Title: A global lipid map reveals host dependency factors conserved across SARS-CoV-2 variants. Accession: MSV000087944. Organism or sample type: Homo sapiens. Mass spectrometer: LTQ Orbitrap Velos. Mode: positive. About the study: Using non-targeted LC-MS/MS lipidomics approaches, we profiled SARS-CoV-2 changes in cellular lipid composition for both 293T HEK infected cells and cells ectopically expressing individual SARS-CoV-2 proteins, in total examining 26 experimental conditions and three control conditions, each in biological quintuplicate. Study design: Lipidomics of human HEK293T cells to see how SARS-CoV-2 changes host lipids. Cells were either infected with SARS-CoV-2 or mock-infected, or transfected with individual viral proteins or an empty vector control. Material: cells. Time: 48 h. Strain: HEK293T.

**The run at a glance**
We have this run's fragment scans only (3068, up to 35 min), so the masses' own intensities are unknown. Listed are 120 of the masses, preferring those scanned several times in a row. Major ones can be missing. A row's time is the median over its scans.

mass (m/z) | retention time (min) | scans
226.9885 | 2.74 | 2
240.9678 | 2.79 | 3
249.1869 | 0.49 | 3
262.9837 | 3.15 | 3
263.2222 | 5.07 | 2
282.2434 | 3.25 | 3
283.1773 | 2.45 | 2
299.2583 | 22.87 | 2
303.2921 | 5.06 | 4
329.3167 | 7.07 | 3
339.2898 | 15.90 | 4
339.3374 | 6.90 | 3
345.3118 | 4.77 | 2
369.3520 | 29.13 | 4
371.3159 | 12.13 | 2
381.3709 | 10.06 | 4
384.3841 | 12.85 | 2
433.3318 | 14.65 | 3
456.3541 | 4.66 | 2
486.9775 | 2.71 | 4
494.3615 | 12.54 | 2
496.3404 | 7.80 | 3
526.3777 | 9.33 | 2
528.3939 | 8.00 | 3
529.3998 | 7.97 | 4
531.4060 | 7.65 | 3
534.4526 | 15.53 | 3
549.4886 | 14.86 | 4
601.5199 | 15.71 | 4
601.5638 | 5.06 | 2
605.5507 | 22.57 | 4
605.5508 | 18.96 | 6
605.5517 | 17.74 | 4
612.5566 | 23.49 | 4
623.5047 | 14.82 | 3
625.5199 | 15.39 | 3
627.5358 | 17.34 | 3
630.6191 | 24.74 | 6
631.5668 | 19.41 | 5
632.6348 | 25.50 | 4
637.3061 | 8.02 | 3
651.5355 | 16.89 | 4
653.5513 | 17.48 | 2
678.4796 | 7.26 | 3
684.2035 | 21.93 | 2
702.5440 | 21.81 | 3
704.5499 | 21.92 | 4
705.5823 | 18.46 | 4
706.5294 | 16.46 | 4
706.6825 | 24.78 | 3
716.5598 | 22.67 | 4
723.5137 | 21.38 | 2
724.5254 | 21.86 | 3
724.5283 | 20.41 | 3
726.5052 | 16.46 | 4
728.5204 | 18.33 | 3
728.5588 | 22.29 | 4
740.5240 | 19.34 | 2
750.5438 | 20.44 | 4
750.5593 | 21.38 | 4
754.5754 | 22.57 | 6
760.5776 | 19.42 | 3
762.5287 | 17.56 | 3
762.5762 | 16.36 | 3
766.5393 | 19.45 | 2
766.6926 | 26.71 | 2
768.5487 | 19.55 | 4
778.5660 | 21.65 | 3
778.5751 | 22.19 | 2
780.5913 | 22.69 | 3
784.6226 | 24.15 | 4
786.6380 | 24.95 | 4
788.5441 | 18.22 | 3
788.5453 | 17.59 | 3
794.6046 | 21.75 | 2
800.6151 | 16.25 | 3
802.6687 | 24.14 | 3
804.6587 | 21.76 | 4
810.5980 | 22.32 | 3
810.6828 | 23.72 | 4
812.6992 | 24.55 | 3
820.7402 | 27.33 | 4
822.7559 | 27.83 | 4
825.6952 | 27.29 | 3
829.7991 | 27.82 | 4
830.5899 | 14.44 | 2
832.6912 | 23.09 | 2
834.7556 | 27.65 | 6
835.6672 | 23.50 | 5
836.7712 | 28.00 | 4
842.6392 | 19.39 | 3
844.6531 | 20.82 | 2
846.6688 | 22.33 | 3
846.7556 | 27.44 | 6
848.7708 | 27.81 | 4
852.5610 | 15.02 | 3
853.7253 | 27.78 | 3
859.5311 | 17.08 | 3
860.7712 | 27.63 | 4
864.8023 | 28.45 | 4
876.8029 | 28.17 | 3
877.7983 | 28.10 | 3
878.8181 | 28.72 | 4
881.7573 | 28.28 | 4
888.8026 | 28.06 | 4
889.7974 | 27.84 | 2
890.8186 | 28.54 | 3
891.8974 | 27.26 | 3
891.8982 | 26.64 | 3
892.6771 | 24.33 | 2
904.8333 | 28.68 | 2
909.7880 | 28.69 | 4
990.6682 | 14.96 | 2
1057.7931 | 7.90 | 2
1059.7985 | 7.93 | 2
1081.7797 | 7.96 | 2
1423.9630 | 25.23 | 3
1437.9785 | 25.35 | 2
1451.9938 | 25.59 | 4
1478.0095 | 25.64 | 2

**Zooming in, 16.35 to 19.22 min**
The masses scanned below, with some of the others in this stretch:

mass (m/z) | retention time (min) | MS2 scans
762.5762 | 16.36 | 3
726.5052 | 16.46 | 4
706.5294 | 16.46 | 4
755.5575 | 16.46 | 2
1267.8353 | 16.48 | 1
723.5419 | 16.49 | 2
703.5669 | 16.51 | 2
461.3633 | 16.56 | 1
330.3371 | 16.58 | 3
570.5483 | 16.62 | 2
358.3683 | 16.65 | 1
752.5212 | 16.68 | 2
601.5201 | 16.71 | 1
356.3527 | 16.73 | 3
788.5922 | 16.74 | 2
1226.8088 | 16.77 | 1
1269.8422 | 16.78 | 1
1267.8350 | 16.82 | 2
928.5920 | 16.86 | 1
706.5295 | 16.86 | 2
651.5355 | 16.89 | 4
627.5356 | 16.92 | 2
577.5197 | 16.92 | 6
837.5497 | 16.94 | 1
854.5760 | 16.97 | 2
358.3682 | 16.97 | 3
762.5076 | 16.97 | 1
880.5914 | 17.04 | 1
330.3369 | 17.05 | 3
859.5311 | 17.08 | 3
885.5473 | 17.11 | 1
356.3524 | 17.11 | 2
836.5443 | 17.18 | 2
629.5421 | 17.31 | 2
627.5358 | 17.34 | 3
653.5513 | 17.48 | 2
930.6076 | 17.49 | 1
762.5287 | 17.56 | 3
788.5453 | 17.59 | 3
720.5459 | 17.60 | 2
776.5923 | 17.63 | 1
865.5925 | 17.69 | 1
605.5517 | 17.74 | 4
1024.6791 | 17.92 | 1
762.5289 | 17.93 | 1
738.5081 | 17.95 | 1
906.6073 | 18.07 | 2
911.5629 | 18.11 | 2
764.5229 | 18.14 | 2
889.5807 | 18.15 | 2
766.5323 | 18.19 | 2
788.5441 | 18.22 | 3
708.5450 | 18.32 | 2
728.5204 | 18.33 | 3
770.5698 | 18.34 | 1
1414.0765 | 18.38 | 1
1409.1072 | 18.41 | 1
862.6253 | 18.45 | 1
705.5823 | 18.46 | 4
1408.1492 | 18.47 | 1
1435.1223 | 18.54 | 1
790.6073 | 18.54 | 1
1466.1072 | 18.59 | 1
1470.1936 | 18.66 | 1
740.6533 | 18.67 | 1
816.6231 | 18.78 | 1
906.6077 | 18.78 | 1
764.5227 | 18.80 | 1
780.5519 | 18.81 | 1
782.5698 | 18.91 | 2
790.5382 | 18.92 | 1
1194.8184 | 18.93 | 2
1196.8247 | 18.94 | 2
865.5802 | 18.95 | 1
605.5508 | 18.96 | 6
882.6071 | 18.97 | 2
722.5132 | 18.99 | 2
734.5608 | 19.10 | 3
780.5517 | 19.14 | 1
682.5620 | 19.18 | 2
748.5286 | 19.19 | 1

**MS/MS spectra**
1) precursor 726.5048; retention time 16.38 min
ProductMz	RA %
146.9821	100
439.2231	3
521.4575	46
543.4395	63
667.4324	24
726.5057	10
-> Peaks explained: 543.4395 C33H60NaO4+, 146.9821 C2H5NaO4P+. C38H74NNaO8P+; most likely C38H74NO8P as [M+Na]+. No structure assigned. Class: Glycerophospholipids.

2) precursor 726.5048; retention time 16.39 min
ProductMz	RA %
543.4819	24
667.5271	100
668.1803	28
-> Best ion formula, uncertain: C38H74NNaO8P+. A better scan would help confirm this. Some main peaks are unassigned, so the spectrum may be mixed.

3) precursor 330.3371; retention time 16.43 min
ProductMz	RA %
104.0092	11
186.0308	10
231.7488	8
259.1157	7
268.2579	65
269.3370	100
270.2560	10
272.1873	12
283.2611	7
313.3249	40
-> Best ion formula, uncertain: C20H44NO2+. Some main peaks are unassigned, so the spectrum may be mixed.

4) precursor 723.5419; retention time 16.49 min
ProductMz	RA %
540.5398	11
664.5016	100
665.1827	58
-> Composition C39H77N2NaO6P+; not identified further. A better scan would help confirm this.

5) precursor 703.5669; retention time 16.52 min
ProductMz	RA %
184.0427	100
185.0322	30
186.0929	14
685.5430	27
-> Best ion formula, uncertain: C47H75O4+. A better scan would help confirm this. Some main peaks are unassigned, so the spectrum may be mixed.

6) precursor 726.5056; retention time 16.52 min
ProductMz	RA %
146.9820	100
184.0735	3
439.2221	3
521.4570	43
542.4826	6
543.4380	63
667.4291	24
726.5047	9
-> Assigned product ions: 543.4380 C33H60NaO4+, 521.4570 C33H61O4+, 146.9820 C2H5NaO4P+. C38H74NNaO8P+; most likely C38H74NO8P as [M+Na]+. No structure assigned.

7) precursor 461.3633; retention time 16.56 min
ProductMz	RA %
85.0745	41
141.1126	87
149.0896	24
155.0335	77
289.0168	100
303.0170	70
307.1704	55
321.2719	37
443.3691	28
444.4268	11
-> Best ion formula, uncertain: C29H49O4+. A better scan would help confirm this. Some main peaks are unassigned, so the spectrum may be mixed.

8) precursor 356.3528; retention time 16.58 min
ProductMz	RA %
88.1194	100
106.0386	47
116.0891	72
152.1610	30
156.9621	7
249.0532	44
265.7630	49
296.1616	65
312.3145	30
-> Composition C22H46NO2+; not identified further. Some main peaks are unassigned, so the spectrum may be mixed.

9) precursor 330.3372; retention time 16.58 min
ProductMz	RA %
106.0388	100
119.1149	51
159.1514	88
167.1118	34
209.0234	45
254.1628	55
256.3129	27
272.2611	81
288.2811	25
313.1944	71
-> Best ion formula, uncertain: C20H44NO2+. Some main peaks are unassigned, so the spectrum may be mixed.

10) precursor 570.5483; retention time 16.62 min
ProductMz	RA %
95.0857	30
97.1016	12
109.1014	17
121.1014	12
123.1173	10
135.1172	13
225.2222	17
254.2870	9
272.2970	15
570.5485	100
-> Best ion formula, uncertain: C35H72NO4+. A better scan would help confirm this.

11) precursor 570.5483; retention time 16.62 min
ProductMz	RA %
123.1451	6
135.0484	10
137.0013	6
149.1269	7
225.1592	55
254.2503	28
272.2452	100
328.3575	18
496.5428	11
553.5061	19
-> Best ion formula, uncertain: C35H72NO4+. A better scan would help confirm this. Some main peaks are unassigned, so the spectrum may be mixed.

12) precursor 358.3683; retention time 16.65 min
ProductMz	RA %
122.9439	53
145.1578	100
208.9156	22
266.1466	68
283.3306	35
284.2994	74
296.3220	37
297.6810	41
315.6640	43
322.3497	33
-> Best ion formula, uncertain: C22H48NO2+. Some main peaks are unassigned, so the spectrum may be mixed.

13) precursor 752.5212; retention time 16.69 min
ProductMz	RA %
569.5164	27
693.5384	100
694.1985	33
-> Composition C40H76NNaO8P+; not identified further. A better scan would help confirm this. Some main peaks are unassigned, so the spectrum may be mixed.

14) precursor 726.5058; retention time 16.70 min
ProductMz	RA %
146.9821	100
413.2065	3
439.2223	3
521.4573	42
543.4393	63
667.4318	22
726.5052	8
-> Fragment formulas: 543.4393 C33H60NaO4+, 146.9821 C2H5NaO4P+. C38H74NNaO8P+; most likely C38H74NO8P as [M+Na]+. No structure assigned. Class: Glycerophospholipids.

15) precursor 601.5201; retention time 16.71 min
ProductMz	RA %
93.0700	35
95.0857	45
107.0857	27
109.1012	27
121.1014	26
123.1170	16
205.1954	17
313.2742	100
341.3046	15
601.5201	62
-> Assigned ions: 313.2742 C19H37O3+, 95.0857 C7H11+, 93.0700 C7H9+. Best ion formula, uncertain: C39H69O4+.

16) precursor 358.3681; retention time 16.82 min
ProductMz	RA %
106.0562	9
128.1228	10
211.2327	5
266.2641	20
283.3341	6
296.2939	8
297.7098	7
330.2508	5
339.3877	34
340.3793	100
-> Composition C22H48NO2+; not identified further. Some main peaks are unassigned, so the spectrum may be mixed.

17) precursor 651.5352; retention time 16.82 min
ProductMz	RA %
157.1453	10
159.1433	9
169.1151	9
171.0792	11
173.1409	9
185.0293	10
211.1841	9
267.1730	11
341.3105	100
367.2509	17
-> Best ion formula, uncertain: C43H71O4+. A better scan would help confirm this. Some main peaks are unassigned, so the spectrum may be mixed.

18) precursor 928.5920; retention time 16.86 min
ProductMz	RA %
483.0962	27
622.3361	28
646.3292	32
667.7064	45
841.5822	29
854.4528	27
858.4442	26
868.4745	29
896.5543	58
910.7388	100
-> Best ion formula, uncertain: C49H87NO13P+.

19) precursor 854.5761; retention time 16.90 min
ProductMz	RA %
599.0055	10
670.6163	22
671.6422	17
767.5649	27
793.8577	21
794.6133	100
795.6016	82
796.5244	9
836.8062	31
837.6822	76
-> Best ion formula, uncertain: C43H85NO13P+. A better scan would help confirm this.

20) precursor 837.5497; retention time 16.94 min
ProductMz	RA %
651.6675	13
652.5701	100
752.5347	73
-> Best ion formula, uncertain: C43H82O13P+. Another ion of the same compound would help confirm this.

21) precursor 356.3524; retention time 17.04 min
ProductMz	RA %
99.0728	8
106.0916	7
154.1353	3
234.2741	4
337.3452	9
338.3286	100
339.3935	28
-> Best ion formula, uncertain: C22H46NO2+. Some main peaks are unassigned, so the spectrum may be mixed.

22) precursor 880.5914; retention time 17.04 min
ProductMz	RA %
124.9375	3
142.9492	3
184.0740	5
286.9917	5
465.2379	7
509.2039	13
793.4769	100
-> Best ion formula, uncertain: C45H87NO13P+. A better scan would help confirm this.

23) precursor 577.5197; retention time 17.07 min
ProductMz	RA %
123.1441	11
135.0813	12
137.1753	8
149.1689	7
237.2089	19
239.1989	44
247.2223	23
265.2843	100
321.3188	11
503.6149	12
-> Best ion formula, uncertain: C37H69O4+. A better scan would help confirm this. Some main peaks are unassigned, so the spectrum may be mixed.

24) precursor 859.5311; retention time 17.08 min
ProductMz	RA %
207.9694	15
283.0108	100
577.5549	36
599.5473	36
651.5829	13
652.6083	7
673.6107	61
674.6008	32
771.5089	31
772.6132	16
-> Composition C43H81NaO13P+; not identified further. A better scan would help confirm this.

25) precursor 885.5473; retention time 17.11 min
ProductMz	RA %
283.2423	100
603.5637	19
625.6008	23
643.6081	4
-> Best ion formula, uncertain: C45H83NaO13P+. A better scan would help confirm this.

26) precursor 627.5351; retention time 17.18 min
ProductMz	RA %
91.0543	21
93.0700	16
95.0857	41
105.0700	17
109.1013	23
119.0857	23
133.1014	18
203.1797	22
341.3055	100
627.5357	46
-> Assigned ions: 341.3055 C21H41O3+, 203.1797 C15H23+, 119.0857 C9H11+, 109.1013 C8H13+, 95.0857 C7H11+, 91.0543 C7H7+. Best ion formula, uncertain: C41H71O4+.

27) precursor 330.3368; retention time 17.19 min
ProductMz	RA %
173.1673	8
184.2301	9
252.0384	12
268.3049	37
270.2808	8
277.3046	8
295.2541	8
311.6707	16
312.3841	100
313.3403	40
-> Best ion formula, uncertain: C20H44NO2+. Some main peaks are unassigned, so the spectrum may be mixed.

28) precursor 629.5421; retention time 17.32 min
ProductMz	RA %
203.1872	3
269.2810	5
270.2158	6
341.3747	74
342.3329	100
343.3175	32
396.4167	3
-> Best ion formula, uncertain: C41H71O4+. What was isolated is the M+2 isotope of that ion.

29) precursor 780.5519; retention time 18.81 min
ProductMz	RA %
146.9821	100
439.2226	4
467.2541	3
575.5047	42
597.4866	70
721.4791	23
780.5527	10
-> Fragment formulas: 721.4791 C39H71NaO8P+, 575.5047 C37H67O4+, 146.9821 C2H5NaO4P+. C42H80NNaO8P+; most likely C42H80NO8P as [M+Na]+. No structure assigned. Class: Glycerophospholipids.

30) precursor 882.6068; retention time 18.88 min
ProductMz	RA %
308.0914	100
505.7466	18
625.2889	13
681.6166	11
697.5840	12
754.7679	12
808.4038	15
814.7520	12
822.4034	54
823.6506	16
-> Best ion formula, uncertain: C45H89NO13P+. Another ion of the same compound would help confirm this. Some main peaks are unassigned, so the spectrum may be mixed.

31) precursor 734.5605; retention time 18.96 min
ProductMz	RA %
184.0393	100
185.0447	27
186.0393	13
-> Candidate ion formulas, none certain: C40H80NO8S+ 0.11.

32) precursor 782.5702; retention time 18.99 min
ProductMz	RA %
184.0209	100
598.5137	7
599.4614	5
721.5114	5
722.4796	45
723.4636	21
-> Best ion formula, uncertain: C44H81NO8P+. A better scan would help confirm this.

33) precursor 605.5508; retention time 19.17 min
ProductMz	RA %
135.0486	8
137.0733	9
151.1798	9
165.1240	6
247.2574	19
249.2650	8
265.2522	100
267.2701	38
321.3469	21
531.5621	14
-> Best ion formula, uncertain: C39H73O4+.

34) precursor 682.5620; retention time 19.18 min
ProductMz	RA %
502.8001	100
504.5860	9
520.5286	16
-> Composition C40H76NO7+; not identified further. A better scan would help confirm this. Some main peaks are unassigned, so the spectrum may be mixed.

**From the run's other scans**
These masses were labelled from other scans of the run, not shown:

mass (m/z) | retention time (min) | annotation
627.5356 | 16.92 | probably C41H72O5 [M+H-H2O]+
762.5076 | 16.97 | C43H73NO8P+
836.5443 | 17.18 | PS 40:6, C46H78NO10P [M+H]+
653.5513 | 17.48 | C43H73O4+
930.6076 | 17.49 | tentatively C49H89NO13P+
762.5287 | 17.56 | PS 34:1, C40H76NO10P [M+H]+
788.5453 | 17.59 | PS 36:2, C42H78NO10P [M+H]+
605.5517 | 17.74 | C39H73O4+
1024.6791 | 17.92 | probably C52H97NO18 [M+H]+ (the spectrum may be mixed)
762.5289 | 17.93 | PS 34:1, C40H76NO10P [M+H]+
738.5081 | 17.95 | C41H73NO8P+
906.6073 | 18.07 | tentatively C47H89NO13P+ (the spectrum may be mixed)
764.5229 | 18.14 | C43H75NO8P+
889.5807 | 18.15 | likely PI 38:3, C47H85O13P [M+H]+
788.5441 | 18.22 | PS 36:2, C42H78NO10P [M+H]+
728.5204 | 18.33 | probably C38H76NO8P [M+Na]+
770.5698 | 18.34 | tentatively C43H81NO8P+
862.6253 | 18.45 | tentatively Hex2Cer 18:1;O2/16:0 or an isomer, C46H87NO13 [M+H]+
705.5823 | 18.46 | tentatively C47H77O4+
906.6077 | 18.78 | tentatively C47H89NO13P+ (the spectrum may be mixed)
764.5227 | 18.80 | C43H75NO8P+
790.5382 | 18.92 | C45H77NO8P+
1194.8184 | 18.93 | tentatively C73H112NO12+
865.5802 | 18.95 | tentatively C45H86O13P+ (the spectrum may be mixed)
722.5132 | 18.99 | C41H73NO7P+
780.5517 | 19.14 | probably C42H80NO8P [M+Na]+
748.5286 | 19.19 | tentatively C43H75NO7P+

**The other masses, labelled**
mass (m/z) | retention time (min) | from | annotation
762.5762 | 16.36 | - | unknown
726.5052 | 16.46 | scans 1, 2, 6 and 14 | probably C38H74NO8P [M+Na]+
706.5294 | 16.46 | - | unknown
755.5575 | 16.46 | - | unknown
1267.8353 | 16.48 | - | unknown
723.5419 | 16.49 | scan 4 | probably C39H77N2NaO6P+
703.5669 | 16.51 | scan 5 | tentatively C47H75O4+ (the spectrum may be mixed)
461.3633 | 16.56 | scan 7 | tentatively C29H49O4+ (the spectrum may be mixed)
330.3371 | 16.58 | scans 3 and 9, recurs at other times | tentatively C20H44NO2+ (the spectrum may be mixed) (perhaps background, or a peak's tail)
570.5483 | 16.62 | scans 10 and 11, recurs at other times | tentatively C35H72NO4+ (perhaps background, or a peak's tail)
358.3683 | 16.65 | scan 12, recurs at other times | tentatively C22H48NO2+ (the spectrum may be mixed) (perhaps background, or a peak's tail)
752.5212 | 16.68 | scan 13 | probably C40H76NNaO8P+ (the spectrum may be mixed)
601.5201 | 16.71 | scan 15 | tentatively C39H69O4+
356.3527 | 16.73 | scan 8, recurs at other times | probably C22H46NO2+ (the spectrum may be mixed) (perhaps background, or a peak's tail)
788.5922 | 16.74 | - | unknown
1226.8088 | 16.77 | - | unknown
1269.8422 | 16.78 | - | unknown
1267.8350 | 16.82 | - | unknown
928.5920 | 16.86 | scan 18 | tentatively C49H87NO13P+
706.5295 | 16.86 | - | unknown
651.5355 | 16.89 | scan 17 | tentatively C43H71O4+ (the spectrum may be mixed)
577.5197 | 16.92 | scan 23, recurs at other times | tentatively C37H69O4+ (the spectrum may be mixed) (perhaps background, or a peak's tail)
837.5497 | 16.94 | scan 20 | tentatively C43H82O13P+
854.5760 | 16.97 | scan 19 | tentatively C43H85NO13P+
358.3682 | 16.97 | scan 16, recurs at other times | probably C22H48NO2+ (the spectrum may be mixed) (perhaps background, or a peak's tail)
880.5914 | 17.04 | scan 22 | tentatively C45H87NO13P+
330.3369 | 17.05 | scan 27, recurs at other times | tentatively C20H44NO2+ (the spectrum may be mixed) (perhaps background, or a peak's tail)
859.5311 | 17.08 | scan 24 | probably C43H81NaO13P+
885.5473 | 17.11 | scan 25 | tentatively C45H83NaO13P+
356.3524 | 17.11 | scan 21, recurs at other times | tentatively C22H46NO2+ (the spectrum may be mixed) (perhaps background, or a peak's tail)
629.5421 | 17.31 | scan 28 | perhaps an isotope peak of C41H71O4+
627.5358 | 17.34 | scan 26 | tentatively C41H71O4+
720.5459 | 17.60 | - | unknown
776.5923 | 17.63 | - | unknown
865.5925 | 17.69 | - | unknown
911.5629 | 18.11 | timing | probably [M+Na]+ of the molecule that gives 889.5807 (likely PI 38:3)
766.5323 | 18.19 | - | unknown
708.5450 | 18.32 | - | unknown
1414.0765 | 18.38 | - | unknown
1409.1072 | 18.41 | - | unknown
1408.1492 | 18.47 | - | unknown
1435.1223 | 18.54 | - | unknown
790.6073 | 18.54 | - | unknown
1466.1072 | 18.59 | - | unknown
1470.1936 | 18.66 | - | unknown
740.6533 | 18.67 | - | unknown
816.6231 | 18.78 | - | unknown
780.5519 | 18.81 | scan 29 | probably C42H80NO8P [M+Na]+
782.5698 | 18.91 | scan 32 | tentatively C44H81NO8P+
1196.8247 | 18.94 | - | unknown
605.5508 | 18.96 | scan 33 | tentatively C39H73O4+
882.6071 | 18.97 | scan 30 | tentatively C45H89NO13P+ (the spectrum may be mixed)
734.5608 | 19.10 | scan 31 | unknown
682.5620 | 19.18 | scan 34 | probably C40H76NO7+ (the spectrum may be mixed)

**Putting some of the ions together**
- At 18.15 min, 2 masses probably come from one molecule, likely PI 38:3 (C47H85O13P): 889.5807 [M+H]+ and 911.5629 [M+Na]+.